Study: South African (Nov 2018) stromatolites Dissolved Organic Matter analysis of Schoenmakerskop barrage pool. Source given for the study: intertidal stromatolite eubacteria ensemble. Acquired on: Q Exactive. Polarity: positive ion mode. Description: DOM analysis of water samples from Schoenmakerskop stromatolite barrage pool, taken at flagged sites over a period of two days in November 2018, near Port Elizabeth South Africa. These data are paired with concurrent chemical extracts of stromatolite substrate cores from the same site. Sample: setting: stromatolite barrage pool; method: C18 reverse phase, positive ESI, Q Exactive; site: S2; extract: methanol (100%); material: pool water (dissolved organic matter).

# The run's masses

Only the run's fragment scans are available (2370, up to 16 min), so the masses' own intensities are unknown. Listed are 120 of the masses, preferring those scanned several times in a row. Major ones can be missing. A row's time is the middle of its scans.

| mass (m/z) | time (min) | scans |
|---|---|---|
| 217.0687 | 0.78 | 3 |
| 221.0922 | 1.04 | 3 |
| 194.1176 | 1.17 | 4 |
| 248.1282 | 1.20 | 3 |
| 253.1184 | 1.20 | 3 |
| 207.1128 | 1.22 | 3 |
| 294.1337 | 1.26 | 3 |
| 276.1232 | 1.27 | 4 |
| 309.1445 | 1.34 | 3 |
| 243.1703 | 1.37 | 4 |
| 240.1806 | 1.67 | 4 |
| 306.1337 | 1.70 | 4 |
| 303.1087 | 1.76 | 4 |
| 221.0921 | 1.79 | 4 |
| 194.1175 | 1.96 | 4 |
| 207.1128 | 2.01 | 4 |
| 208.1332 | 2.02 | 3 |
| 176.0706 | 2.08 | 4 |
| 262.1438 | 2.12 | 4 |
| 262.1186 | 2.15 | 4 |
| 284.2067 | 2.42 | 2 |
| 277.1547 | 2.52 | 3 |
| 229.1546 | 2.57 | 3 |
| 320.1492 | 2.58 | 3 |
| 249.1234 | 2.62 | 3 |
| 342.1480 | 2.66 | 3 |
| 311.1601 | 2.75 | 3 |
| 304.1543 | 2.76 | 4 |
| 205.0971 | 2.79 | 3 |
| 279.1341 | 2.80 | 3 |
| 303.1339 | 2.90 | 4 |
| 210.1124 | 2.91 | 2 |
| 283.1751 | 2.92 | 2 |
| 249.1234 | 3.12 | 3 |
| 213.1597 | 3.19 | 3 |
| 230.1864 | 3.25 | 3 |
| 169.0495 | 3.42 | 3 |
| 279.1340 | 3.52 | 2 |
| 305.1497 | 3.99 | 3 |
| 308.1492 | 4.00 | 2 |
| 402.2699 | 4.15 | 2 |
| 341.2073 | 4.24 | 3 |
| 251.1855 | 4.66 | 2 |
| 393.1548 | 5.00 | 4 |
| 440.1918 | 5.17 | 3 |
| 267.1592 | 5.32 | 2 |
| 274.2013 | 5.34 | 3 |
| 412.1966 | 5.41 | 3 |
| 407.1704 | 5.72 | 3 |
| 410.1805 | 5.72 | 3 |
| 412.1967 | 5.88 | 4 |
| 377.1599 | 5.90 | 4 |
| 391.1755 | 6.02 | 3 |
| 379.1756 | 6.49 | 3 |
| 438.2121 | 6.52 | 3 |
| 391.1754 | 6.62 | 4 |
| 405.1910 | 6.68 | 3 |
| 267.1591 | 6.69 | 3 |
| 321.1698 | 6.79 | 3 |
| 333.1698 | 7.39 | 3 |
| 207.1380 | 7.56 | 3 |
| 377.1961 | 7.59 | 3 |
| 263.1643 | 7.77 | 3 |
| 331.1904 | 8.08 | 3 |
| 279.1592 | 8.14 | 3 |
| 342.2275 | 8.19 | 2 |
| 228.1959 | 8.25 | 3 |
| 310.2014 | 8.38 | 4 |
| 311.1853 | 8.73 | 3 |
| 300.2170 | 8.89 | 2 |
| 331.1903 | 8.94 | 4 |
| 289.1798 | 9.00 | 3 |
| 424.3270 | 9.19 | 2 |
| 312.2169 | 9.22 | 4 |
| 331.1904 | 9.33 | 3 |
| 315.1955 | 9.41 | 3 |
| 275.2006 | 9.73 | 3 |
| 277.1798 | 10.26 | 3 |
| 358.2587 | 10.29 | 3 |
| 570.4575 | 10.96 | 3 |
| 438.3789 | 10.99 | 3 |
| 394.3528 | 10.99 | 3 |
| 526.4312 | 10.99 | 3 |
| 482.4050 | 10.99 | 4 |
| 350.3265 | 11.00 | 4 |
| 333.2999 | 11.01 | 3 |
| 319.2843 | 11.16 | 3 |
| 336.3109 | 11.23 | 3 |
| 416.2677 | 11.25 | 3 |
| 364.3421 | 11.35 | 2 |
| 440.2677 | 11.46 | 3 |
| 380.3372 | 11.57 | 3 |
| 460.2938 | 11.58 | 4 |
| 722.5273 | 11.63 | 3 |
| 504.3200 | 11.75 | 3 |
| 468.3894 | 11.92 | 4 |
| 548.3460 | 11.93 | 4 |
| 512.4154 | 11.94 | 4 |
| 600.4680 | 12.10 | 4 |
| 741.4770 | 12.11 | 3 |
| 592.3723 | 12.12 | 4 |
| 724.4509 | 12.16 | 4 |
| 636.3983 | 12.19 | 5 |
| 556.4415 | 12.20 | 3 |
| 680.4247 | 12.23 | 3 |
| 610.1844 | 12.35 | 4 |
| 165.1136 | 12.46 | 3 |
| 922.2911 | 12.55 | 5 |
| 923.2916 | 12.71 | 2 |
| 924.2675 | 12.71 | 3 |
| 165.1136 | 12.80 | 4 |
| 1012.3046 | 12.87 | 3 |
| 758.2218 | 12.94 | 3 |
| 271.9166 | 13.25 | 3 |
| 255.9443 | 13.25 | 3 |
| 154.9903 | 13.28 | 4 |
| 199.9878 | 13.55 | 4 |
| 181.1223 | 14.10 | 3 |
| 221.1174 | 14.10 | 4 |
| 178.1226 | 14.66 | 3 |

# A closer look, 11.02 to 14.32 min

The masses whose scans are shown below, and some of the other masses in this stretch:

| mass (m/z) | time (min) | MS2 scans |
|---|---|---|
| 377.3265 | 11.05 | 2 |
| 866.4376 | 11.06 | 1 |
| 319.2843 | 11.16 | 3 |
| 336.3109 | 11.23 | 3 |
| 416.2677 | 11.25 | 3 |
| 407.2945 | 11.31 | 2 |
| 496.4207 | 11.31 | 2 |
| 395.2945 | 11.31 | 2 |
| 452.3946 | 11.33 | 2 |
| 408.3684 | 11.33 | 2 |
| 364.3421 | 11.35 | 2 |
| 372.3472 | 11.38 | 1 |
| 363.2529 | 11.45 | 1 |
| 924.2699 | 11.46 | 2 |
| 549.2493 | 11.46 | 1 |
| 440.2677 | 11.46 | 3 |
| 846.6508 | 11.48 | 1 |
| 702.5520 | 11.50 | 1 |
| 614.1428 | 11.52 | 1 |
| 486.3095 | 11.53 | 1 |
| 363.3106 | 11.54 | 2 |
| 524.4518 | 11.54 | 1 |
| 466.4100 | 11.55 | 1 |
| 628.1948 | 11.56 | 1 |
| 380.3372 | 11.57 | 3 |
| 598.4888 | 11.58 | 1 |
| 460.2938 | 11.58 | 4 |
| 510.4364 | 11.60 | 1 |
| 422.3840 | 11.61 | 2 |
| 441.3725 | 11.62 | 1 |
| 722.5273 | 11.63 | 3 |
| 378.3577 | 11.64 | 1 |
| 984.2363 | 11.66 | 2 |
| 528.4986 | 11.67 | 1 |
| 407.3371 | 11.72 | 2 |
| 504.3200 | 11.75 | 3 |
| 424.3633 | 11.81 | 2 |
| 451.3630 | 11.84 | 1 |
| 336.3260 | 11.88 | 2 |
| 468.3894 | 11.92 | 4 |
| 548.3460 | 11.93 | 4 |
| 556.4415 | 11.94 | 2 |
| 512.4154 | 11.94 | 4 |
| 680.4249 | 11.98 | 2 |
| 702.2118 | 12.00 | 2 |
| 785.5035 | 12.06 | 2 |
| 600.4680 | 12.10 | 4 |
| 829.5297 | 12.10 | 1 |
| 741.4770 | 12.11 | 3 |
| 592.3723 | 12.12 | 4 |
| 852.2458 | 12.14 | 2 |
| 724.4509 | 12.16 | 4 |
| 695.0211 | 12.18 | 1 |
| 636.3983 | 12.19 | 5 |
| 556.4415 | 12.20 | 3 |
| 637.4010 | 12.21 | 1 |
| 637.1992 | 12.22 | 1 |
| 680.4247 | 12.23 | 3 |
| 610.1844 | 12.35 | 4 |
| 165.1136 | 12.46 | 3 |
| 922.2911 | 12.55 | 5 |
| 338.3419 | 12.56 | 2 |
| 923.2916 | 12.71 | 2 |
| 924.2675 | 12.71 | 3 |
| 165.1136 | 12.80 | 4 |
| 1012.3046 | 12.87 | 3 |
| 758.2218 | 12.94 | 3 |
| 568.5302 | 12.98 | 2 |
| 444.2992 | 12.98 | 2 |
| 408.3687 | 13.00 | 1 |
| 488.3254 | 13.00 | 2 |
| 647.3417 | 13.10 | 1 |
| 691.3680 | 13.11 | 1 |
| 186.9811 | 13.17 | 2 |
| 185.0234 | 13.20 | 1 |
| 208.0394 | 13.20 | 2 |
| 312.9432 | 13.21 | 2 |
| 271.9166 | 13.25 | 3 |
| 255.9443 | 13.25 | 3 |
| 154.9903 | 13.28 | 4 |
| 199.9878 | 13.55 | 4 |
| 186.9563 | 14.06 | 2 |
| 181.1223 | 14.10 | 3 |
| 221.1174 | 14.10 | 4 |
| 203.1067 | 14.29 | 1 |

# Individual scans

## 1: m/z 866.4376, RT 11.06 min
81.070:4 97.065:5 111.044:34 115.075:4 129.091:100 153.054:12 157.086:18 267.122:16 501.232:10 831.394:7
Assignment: Low-mass fragments fit 153.054 C8H9O3+, 129.091 C7H13O2+, 111.044 C6H7O2+, 97.065 C6H9O+. No formula scored well. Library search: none.

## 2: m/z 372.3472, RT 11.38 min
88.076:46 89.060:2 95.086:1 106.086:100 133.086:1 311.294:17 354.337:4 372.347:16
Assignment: Likely N,N-bis(2-hydroxyethyl)octadecanamide, CCCCCCCCCCCCCCCCCC(=O)N(CCO)CCO or a close isomer (C22H45NO3, [M+H]+). Confidence 0.77.
Annotated peaks: 88.076: C4H10NO+; 106.086: C4H12NO2+; 311.294: C20H39O2+ (C2H7NO lost); 372.347: precursor

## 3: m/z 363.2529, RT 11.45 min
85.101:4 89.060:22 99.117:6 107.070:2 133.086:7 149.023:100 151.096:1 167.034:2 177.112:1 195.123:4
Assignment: Likely formula C22H34O4 ([M+H]+, ion C22H35O4+). Confidence 0.94.
Annotated peaks: 99.117: C7H15+; 149.023: C8H5O3+
Candidates for C22H34O4 [M+H]+, with the chance of each: 8% Diisoheptyl phthalate, CC(C)CCCCOC(=O)c1ccccc1C(=O)OCCCCC(C)C; 5% Diheptyl phthalate, CCCCCCCOC(=O)c1ccccc1C(=O)OCCCCCCC; 87% none of these

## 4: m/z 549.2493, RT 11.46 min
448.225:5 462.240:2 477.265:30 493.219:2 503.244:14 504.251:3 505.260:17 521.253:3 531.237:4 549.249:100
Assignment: Likely formula C33H32N4O4 ([M+H]+, ion C33H33N4O4+). Confidence 0.84.
Annotated peaks: 448.225: C29H28N4O+•; 477.265: C31H33N4O+ (C2O3 lost); 503.244: C32H31N4O2+ (CH2O2 lost); 505.260: C32H33N4O2+ (CO2 lost); 521.253: C32H33N4O3+ (CO lost); 549.249: precursor
Candidates for C33H32N4O4 [M+H]+, with the chance of each: 21% C=Cc1c(C)c2cc3nc4c5c6nc(cc7[nH]c(cc1[nH]2)c(C)c7CC)C(C)=C6C(=O)OC5(O)C(=O)CCC4C3C; 8% C=Cc1c(C)c2cc3nc(c4c5[nH]c(cc6nc(cc1[nH]2)C(C)=C6CC)c(C)c5C(=O)OC4=O)C(CCC=O)C3C (in silico); 3% C=Cc1c(C)c2cc3[nH]c(cc4nc(cc5nc(cc1[nH]2)C(C)=C5CC(=O)O)C(CCC(=O)O)=C4C)c(C)c3C=C; 68% none of these

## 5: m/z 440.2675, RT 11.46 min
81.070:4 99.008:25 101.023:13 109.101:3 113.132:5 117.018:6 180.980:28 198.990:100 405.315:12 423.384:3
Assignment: Tentatively Docusate, CCCCC(CC)COC(=O)CC(C(=O)OCC(CC)CCCC)S(=O)(=O)O (C20H38O7S, [M+NH4]+). Confidence 0.64. Likely class: Fatty Acyls.
Annotated peaks: 99.008: C4H3O3+; 101.023: C4H5O3+; 113.132: C8H17+; 117.018: C4H5O4+; 180.980: C4H5O6S+; 198.990: C4H7O7S+
Candidates for C20H38O7S [M+NH4]+, with the chance of each: 64% Docusate, CCCCC(CC)COC(=O)CC(C(=O)OCC(CC)CCCC)S(=O)(=O)O; 4% 1,4-di(octan-3-yloxy)-1,4-dioxobutane-2-sulfonic acid, CCCCCC(CC)OC(=O)CC(C(=O)OC(CC)CCCCC)S(=O)(=O)O; 3% 1,4-dioctoxy-1,4-dioxobutane-2-sulfonic acid, CCCCCCCCOC(=O)CC(C(=O)OCCCCCCCC)S(=O)(=O)O; 29% none of these

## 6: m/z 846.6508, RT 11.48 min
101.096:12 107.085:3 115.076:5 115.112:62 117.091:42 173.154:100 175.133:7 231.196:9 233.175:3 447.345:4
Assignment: Likely formula C43H88O14 ([M+NH4]+, ion C43H92NO14+). Confidence 0.84. Likely class: Organooxygen compounds.
Annotated peaks: 101.096: C6H13O+; 115.076: C6H11O2+; 115.112: C7H15O+; 117.091: C6H13O2+; 173.154: C10H21O2+; 175.133: C9H19O3+; 231.196: C13H27O3+
Candidates for C43H88O14 [M+NH4]+, with the chance of each: 17% CCCCOCC(C)OCC(C)OCC(C)OCC(C)OCC(C)OCC(C)OCC(C)OCC(C)OCC(C)OCC(C)OCC(C)OCC(C)OCC(C)O (in silico); 9% CCCCOC(C)COC(C)COC(C)COC(C)COC(C)COC(C)COC(C)COC(C)COC(C)COC(C)COC(C)COC(C)COC(C)CO; 74% none of these

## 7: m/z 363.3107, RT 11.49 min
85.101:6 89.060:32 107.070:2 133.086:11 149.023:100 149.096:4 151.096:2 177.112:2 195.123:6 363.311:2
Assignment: The ion is C20H43O5+.

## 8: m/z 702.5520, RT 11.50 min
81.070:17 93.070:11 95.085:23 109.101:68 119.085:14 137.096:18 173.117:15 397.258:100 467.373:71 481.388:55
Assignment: Likely formula C39H72O9 ([M+NH4]+, ion C39H76NO9+). Confidence 0.91.
Annotated peaks: 81.070: C6H9+; 93.070: C7H9+; 95.085: C7H11+; 109.101: C8H13+; 119.085: C9H11+; 137.096: C9H13O+; 173.117: C9H17O3+; 467.373: C28H51O5+; 481.388: C29H53O5+

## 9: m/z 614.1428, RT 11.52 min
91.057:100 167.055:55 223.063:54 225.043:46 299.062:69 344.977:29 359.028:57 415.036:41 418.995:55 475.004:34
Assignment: Likely siloxane background ion. Confidence 0.95.

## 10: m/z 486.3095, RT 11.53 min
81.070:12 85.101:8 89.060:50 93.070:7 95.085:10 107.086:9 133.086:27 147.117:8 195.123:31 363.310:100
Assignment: Best ion formula, uncertain: C22H48NO8S+. This ion alone may not settle the call. Confidence 0.66.
Annotated peaks: 81.070: C6H9+; 85.101: C6H13+; 89.060: C4H9O2+; 93.070: C7H9+; 95.085: C7H11+; 107.086: C8H11+; 133.086: C6H13O3+; 147.117: C11H15+; 195.123: C8H19O5+; 363.310: C20H43O5+

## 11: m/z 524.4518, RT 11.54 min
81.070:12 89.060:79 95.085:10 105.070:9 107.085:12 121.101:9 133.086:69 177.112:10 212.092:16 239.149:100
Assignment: Likely formula C28H58O7 ([M+NH4]+, ion C28H62NO7+). This scan alone may not settle the call. Confidence 0.87.
Annotated peaks: 81.070: C6H9+; 95.085: C7H11+; 105.070: C8H9+; 107.085: C8H11+; 239.149: C10H23O6+

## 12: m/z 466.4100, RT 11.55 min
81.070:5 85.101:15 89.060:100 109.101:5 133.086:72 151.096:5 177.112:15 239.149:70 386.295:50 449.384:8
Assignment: [M+NH4]+ of C25H52O6; a weak lead is CCCCCCCCCCCCCCCOCCOCCOCCOCCOCCO or something close to it. Confidence 0.50. Likely class: Organooxygen compounds.
Annotated peaks: 81.070: C6H9+; 85.101: C6H13+; 109.101: C8H13+; 151.096: C6H15O4+; 239.149: C10H23O6+; 449.384: C25H53O6+ (NH3 lost)

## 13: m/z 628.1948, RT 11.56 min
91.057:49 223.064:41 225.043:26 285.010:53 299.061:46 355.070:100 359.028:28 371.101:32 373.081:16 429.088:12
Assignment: Likely siloxane background ion. Confidence 0.95.

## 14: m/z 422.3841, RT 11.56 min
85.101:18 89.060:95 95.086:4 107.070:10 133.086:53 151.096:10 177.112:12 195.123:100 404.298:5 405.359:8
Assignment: [M+NH4]+ of C23H48O5; a weak lead is 2-[2-[2-(2-pentadecoxyethoxy)ethoxy]ethoxy]ethanol, CCCCCCCCCCCCCCCOCCOCCOCCOCCO or something close to it. Confidence 0.50.
Annotated peaks: 85.101: C6H13+; 95.086: C7H11+; 107.070: C4H11O3+; 151.096: C6H15O4+; 195.123: C8H19O5+

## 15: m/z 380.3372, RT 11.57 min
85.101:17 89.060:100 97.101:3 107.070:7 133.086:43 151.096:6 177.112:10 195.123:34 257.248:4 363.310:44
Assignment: Likely 3,6,9,12-Tetraoxatetracosan-1-ol, CCCCCCCCCCCCOCCOCCOCCOCCO or a close isomer (C20H42O5, [M+NH4]+). Confidence 0.83.
Annotated peaks: 85.101: C6H13+; 107.070: C4H11O3+; 151.096: C6H15O4+; 195.123: C8H19O5+; 363.310: C20H43O5+ (NH3 lost)

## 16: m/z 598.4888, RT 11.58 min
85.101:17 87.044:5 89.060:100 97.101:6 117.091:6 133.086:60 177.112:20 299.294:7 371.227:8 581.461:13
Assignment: [M+NH4]+ of C31H64O9; a weak lead is CCCCCCCCCCCCCCCOCCOCCOCCOCCOCCOCCOCCOCCO or something close to it. Confidence 0.67.
Annotated peaks: 85.101: C6H13+; 87.044: C4H7O2+; 97.101: C7H13+; 117.091: C6H13O2+; 299.294: C19H39O2+; 371.227: C16H35O9+; 581.461: C31H65O9+ (NH3 lost)

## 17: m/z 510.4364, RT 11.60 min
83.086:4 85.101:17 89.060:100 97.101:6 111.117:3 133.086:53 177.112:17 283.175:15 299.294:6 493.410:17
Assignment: [M+NH4]+ of C27H56O7; a weak lead is CCCCCCCCCCCCCCCOCCOCCOCCOCCOCCOCCO or something close to it. Confidence 0.50.
Annotated peaks: 83.086: C6H11+; 85.101: C6H13+; 97.101: C7H13+; 283.175: C12H27O7+; 493.410: C27H57O7+ (NH3 lost)

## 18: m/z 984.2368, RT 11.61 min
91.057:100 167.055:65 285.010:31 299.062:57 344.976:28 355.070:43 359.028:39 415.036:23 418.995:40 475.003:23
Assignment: Likely siloxane background ion. Confidence 0.95.

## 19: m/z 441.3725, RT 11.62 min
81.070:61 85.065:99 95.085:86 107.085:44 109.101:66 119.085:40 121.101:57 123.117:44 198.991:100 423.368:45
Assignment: The ion is C30H49O2+. Confidence 1.00.
Annotated peaks: 81.070: C6H9+; 85.065: C5H9O+; 95.085: C7H11+; 107.085: C8H11+; 109.101: C8H13+; 119.085: C9H11+; 123.117: C9H15+

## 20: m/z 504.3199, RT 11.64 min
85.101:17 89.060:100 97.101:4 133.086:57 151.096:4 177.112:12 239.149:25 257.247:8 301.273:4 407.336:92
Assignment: Likely C12-alkyl-5-ethoxy-sulfate, CCCCCCCCCCCCOCCOCCOCCOCCOCCOS(=O)(=O)O or a close isomer (C22H46O9S, [M+NH4]+). Confidence 0.74. Likely class: Organic sulfuric acids and derivatives.
Annotated peaks: 85.101: C6H13+; 89.060: C4H9O2+; 133.086: C6H13O3+; 151.096: C6H15O4+; 177.112: C8H17O4+; 239.149: C10H23O6+; 257.247: C16H33O2+; 407.336: C22H47O6+ (H3NO3S lost)

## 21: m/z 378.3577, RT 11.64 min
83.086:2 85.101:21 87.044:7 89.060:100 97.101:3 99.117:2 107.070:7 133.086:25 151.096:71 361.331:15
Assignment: [M+NH4]+ of C21H44O4; a weak lead is 2-[2-(2-pentadecoxyethoxy)ethoxy]ethanol, CCCCCCCCCCCCCCCOCCOCCOCCO or something close to it. Confidence 0.66. Likely class: Organooxygen compounds.
Annotated peaks: 85.101: C6H13+; 87.044: C4H7O2+; 107.070: C4H11O3+; 151.096: C6H15O4+; 361.331: C21H45O4+ (NH3 lost)

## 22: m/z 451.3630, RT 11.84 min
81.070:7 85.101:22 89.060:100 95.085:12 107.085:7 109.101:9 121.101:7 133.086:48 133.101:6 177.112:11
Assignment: [M+H]+ of C24H50O7; a weak lead is Hexaethylene glycol monododecyl ether, CCCCCCCCCCCCOCCOCCOCCOCCOCCOCCO or something close to it. Confidence 0.53. Likely class: Organooxygen compounds.
Annotated peaks: 81.070: C6H9+; 85.101: C6H13+; 95.085: C7H11+; 107.085: C8H11+; 109.101: C8H13+; 133.101: C10H13+

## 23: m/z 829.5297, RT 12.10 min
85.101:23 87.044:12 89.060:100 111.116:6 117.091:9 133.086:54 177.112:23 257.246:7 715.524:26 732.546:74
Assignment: Low-mass fragments fit 133.086 C6H13O3+, 117.091 C6H13O2+, 89.060 C4H9O2+, 87.044 C4H7O2+, 85.101 C6H13+. Commonly read as 133.086 (polyethylene glycol unit), 89.060 (polyethylene glycol unit), though other structures fit. No formula scored well. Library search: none.

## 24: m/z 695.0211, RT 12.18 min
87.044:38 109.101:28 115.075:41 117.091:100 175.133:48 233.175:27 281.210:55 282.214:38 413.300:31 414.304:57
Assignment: Low-mass fragments fit 117.091 C6H13O2+, 115.075 C6H11O2+, 109.101 C8H13+, 87.044 C4H7O2+. No formula scored well. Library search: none.

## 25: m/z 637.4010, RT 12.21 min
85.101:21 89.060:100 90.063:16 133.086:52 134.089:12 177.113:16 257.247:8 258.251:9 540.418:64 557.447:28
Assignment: [M+NH4]+ of C28H58O12S; a weak lead is CCCCCCCCCCCCOCCOCCOCCOCCOCCOCCOCCOCCOS(=O)(=O)O or something close to it. Confidence 0.62. Likely class: Organic sulfuric acids and derivatives. What was isolated is the M+1 isotope of that ion.

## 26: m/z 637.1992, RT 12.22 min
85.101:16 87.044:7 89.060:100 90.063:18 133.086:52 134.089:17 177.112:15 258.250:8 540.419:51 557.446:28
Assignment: Low-mass fragments fit 133.086 C6H13O3+, 89.060 C4H9O2+, 87.044 C4H7O2+, 85.101 C6H13+. Commonly read as 133.086 (polyethylene glycol unit), 89.060 (polyethylene glycol unit), though other structures fit. No formula scored well. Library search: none.

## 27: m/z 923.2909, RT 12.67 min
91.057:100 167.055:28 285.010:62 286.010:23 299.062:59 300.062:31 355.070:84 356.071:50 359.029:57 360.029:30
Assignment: Likely siloxane background ion. Confidence 0.95.

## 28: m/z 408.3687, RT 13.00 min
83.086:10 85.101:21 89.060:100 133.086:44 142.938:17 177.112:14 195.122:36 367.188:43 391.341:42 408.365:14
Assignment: Likely formula C22H46O5 ([M+NH4]+, ion C22H50NO5+). Confidence 0.85. Likely class: Organooxygen compounds.
Annotated peaks: 83.086: C6H11+; 85.101: C6H13+; 195.122: C8H19O5+; 391.341: C22H47O5+ (NH3 lost); 408.365: precursor
Candidates for C22H46O5 [M+NH4]+, with the chance of each: 49% 2-[2-[2-(2-tetradecoxyethoxy)ethoxy]ethoxy]ethanol, CCCCCCCCCCCCCCOCCOCCOCCOCCO; 3% CCCCCCCCCCC(C)CCOCCOCCOCCOCCO (in silico); 48% none of these

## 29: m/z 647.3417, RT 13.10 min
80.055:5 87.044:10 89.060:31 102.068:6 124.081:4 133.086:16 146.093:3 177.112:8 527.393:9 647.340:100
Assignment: Low-mass fragments fit 133.086 C6H13O3+, 89.060 C4H9O2+, 87.044 C4H7O2+. Commonly read as 133.086 (polyethylene glycol unit), 89.060 (polyethylene glycol unit), though other structures fit. No formula scored well. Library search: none.

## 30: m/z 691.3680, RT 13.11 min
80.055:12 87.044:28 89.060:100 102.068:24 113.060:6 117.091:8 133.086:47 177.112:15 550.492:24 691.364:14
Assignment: Low-mass fragments fit 133.086 C6H13O3+, 117.091 C6H13O2+, 113.060 C6H9O2+, 89.060 C4H9O2+, 87.044 C4H7O2+. Commonly read as 133.086 (polyethylene glycol unit), 89.060 (polyethylene glycol unit), though other structures fit. Candidate ion formulas, none certain: C37H55O12+ 0.39. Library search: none.

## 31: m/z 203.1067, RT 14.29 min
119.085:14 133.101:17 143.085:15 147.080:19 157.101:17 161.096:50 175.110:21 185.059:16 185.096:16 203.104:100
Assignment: Mass differences fit H2O to 185.096, C2H2O to 161.096, CH2O2 to 157.101, C2H4O2 to 143.085. Low-mass fragments fit 157.101 C12H13+, 143.085 C11H11+, 133.101 C10H13+, 119.085 C9H11+. No formula scored well. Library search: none.

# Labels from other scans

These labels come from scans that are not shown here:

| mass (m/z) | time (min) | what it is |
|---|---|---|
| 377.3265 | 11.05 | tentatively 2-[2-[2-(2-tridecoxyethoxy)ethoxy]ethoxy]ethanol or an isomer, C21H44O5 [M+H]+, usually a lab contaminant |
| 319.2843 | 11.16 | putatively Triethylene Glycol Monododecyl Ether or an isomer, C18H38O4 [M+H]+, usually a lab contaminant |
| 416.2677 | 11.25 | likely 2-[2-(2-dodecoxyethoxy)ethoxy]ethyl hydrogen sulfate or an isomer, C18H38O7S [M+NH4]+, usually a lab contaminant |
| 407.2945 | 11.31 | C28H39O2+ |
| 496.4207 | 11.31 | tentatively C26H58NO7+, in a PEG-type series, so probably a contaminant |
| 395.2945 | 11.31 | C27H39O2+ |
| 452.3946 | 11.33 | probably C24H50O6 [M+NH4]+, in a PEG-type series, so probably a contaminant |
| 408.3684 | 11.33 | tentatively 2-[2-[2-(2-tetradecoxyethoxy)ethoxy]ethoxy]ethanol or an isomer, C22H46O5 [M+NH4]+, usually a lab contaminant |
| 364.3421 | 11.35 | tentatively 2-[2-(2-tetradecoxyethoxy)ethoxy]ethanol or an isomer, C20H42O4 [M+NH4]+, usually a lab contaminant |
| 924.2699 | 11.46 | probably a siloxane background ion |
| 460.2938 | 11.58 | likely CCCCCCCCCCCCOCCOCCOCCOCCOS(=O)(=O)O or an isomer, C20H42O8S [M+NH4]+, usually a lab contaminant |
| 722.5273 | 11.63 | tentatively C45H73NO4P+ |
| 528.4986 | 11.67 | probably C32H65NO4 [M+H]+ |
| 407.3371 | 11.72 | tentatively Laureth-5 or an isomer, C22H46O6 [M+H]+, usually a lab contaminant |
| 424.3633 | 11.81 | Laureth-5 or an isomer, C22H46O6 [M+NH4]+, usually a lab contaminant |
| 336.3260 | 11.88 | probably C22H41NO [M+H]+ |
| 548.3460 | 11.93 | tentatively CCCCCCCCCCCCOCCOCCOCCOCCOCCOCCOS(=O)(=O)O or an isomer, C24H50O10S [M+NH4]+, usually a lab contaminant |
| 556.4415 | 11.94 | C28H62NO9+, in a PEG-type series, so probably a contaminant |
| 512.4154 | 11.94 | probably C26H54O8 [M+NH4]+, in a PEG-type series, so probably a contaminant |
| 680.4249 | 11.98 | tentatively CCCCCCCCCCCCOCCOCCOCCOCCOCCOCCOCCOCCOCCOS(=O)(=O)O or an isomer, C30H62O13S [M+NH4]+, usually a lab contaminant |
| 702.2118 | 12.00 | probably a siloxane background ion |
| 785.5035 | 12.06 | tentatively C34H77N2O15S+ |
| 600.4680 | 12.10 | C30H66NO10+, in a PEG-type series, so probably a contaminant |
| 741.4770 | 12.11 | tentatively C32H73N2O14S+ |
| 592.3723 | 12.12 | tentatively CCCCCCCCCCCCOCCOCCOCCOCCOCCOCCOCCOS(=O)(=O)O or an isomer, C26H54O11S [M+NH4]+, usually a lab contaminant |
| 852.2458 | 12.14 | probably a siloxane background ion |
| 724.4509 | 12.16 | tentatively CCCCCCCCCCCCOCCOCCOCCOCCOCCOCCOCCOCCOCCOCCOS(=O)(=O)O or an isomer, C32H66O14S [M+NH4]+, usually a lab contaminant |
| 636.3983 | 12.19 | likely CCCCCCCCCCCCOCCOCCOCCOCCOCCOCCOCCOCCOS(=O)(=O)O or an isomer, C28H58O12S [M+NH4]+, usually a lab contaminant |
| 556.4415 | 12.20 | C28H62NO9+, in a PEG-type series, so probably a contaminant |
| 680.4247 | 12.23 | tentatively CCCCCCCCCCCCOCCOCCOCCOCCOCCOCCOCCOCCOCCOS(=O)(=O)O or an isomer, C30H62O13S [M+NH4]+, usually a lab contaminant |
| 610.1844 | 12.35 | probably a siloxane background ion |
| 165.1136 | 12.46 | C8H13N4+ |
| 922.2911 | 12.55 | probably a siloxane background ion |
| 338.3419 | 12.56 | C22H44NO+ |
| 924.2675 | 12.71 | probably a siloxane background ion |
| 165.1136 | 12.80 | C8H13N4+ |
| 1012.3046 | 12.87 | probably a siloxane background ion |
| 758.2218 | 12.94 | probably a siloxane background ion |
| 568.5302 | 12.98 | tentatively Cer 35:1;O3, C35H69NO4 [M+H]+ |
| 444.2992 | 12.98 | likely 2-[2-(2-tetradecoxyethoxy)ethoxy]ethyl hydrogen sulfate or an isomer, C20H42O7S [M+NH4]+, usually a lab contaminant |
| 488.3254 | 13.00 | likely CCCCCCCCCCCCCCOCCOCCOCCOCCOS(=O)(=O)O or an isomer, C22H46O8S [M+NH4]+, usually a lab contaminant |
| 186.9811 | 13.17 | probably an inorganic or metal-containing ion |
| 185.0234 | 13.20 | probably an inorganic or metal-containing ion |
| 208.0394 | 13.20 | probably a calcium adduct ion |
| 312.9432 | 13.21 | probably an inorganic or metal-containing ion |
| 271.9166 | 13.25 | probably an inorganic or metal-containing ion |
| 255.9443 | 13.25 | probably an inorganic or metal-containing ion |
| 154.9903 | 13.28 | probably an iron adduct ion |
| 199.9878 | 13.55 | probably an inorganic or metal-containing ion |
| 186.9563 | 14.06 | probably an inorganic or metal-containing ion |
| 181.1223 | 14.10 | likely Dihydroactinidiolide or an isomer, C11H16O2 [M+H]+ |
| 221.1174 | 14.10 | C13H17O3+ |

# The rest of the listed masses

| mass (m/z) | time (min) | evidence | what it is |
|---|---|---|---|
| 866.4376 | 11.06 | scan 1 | unassigned |
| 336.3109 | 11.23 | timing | probably [M+NH4]+ of the molecule that gives 319.2843 (putatively Triethylene Glycol Monododecyl Ether or an isomer), usually a lab contaminant |
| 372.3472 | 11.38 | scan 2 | likely N,N-bis(2-hydroxyethyl)octadecanamide or an isomer, C22H45NO3 [M+H]+, usually a lab contaminant |
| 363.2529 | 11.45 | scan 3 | probably C22H34O4 [M+H]+ |
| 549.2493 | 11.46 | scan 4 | probably C33H32N4O4 [M+H]+ |
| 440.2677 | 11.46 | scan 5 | tentatively Docusate, C20H38O7S [M+NH4]+, usually a lab contaminant |
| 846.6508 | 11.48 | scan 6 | probably C43H88O14 [M+NH4]+ |
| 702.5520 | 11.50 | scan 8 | probably C39H72O9 [M+NH4]+ |
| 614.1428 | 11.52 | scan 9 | probably a siloxane background ion |
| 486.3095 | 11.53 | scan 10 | tentatively C22H48NO8S+ |
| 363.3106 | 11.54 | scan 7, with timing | probably [M+H]+ of the molecule that gives 380.3372 (likely 3,6,9,12-Tetraoxatetracosan-1-ol or an isomer), usually a lab contaminant |
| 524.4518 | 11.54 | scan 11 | probably C28H58O7 [M+NH4]+ |
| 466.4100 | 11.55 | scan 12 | tentatively CCCCCCCCCCCCCCCOCCOCCOCCOCCOCCO or an isomer, C25H52O6 [M+NH4]+, usually a lab contaminant |
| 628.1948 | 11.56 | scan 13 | probably a siloxane background ion |
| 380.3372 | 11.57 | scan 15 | likely 3,6,9,12-Tetraoxatetracosan-1-ol or an isomer, C20H42O5 [M+NH4]+, usually a lab contaminant |
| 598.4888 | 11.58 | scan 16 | tentatively CCCCCCCCCCCCCCCOCCOCCOCCOCCOCCOCCOCCOCCO or an isomer, C31H64O9 [M+NH4]+, usually a lab contaminant |
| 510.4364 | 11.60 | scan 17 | tentatively CCCCCCCCCCCCCCCOCCOCCOCCOCCOCCOCCO or an isomer, C27H56O7 [M+NH4]+, usually a lab contaminant |
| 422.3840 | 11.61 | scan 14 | tentatively 2-[2-[2-(2-pentadecoxyethoxy)ethoxy]ethoxy]ethanol or an isomer, C23H48O5 [M+NH4]+, usually a lab contaminant |
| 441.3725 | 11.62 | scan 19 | C30H49O2+ |
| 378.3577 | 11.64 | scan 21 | tentatively 2-[2-(2-pentadecoxyethoxy)ethoxy]ethanol or an isomer, C21H44O4 [M+NH4]+, usually a lab contaminant |
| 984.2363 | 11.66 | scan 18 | probably a siloxane background ion |
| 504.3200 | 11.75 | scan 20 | likely C12-alkyl-5-ethoxy-sulfate or an isomer, C22H46O9S [M+NH4]+, usually a lab contaminant |
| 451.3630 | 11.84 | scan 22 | tentatively Hexaethylene glycol monododecyl ether or an isomer, C24H50O7 [M+H]+, usually a lab contaminant |
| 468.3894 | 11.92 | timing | probably [M+NH4]+ of the molecule that gives 451.3630 (tentatively Hexaethylene glycol monododecyl ether or an isomer), usually a lab contaminant |
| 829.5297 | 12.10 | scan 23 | unassigned |
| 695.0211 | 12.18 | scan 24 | unassigned |
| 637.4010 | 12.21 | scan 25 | perhaps an isotope peak of C28H62NO12S+ |
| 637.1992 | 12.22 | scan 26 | unassigned |
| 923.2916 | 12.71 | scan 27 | probably a siloxane background ion |
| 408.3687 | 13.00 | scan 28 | probably C22H46O5 [M+NH4]+ |
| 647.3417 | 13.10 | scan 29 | unassigned |
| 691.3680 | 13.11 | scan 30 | unassigned |
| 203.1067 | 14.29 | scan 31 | unassigned |

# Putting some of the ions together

- At 11.16 min, 2 masses probably come from one molecule, putatively Triethylene Glycol Monododecyl Ether or an isomer (C18H38O4), usually a lab contaminant: 319.2843 [M+H]+ and 336.3109 [M+NH4]+.
- At 11.57 min, 2 masses probably come from one molecule, likely 3,6,9,12-Tetraoxatetracosan-1-ol or an isomer (C20H42O5), usually a lab contaminant: 380.3372 [M+NH4]+ and 363.3106 [M+H]+.
- At 11.84 min, 2 masses probably come from one molecule, tentatively Hexaethylene glycol monododecyl ether or an isomer (C24H50O7), usually a lab contaminant: 451.3630 [M+H]+ and 468.3894 [M+NH4]+.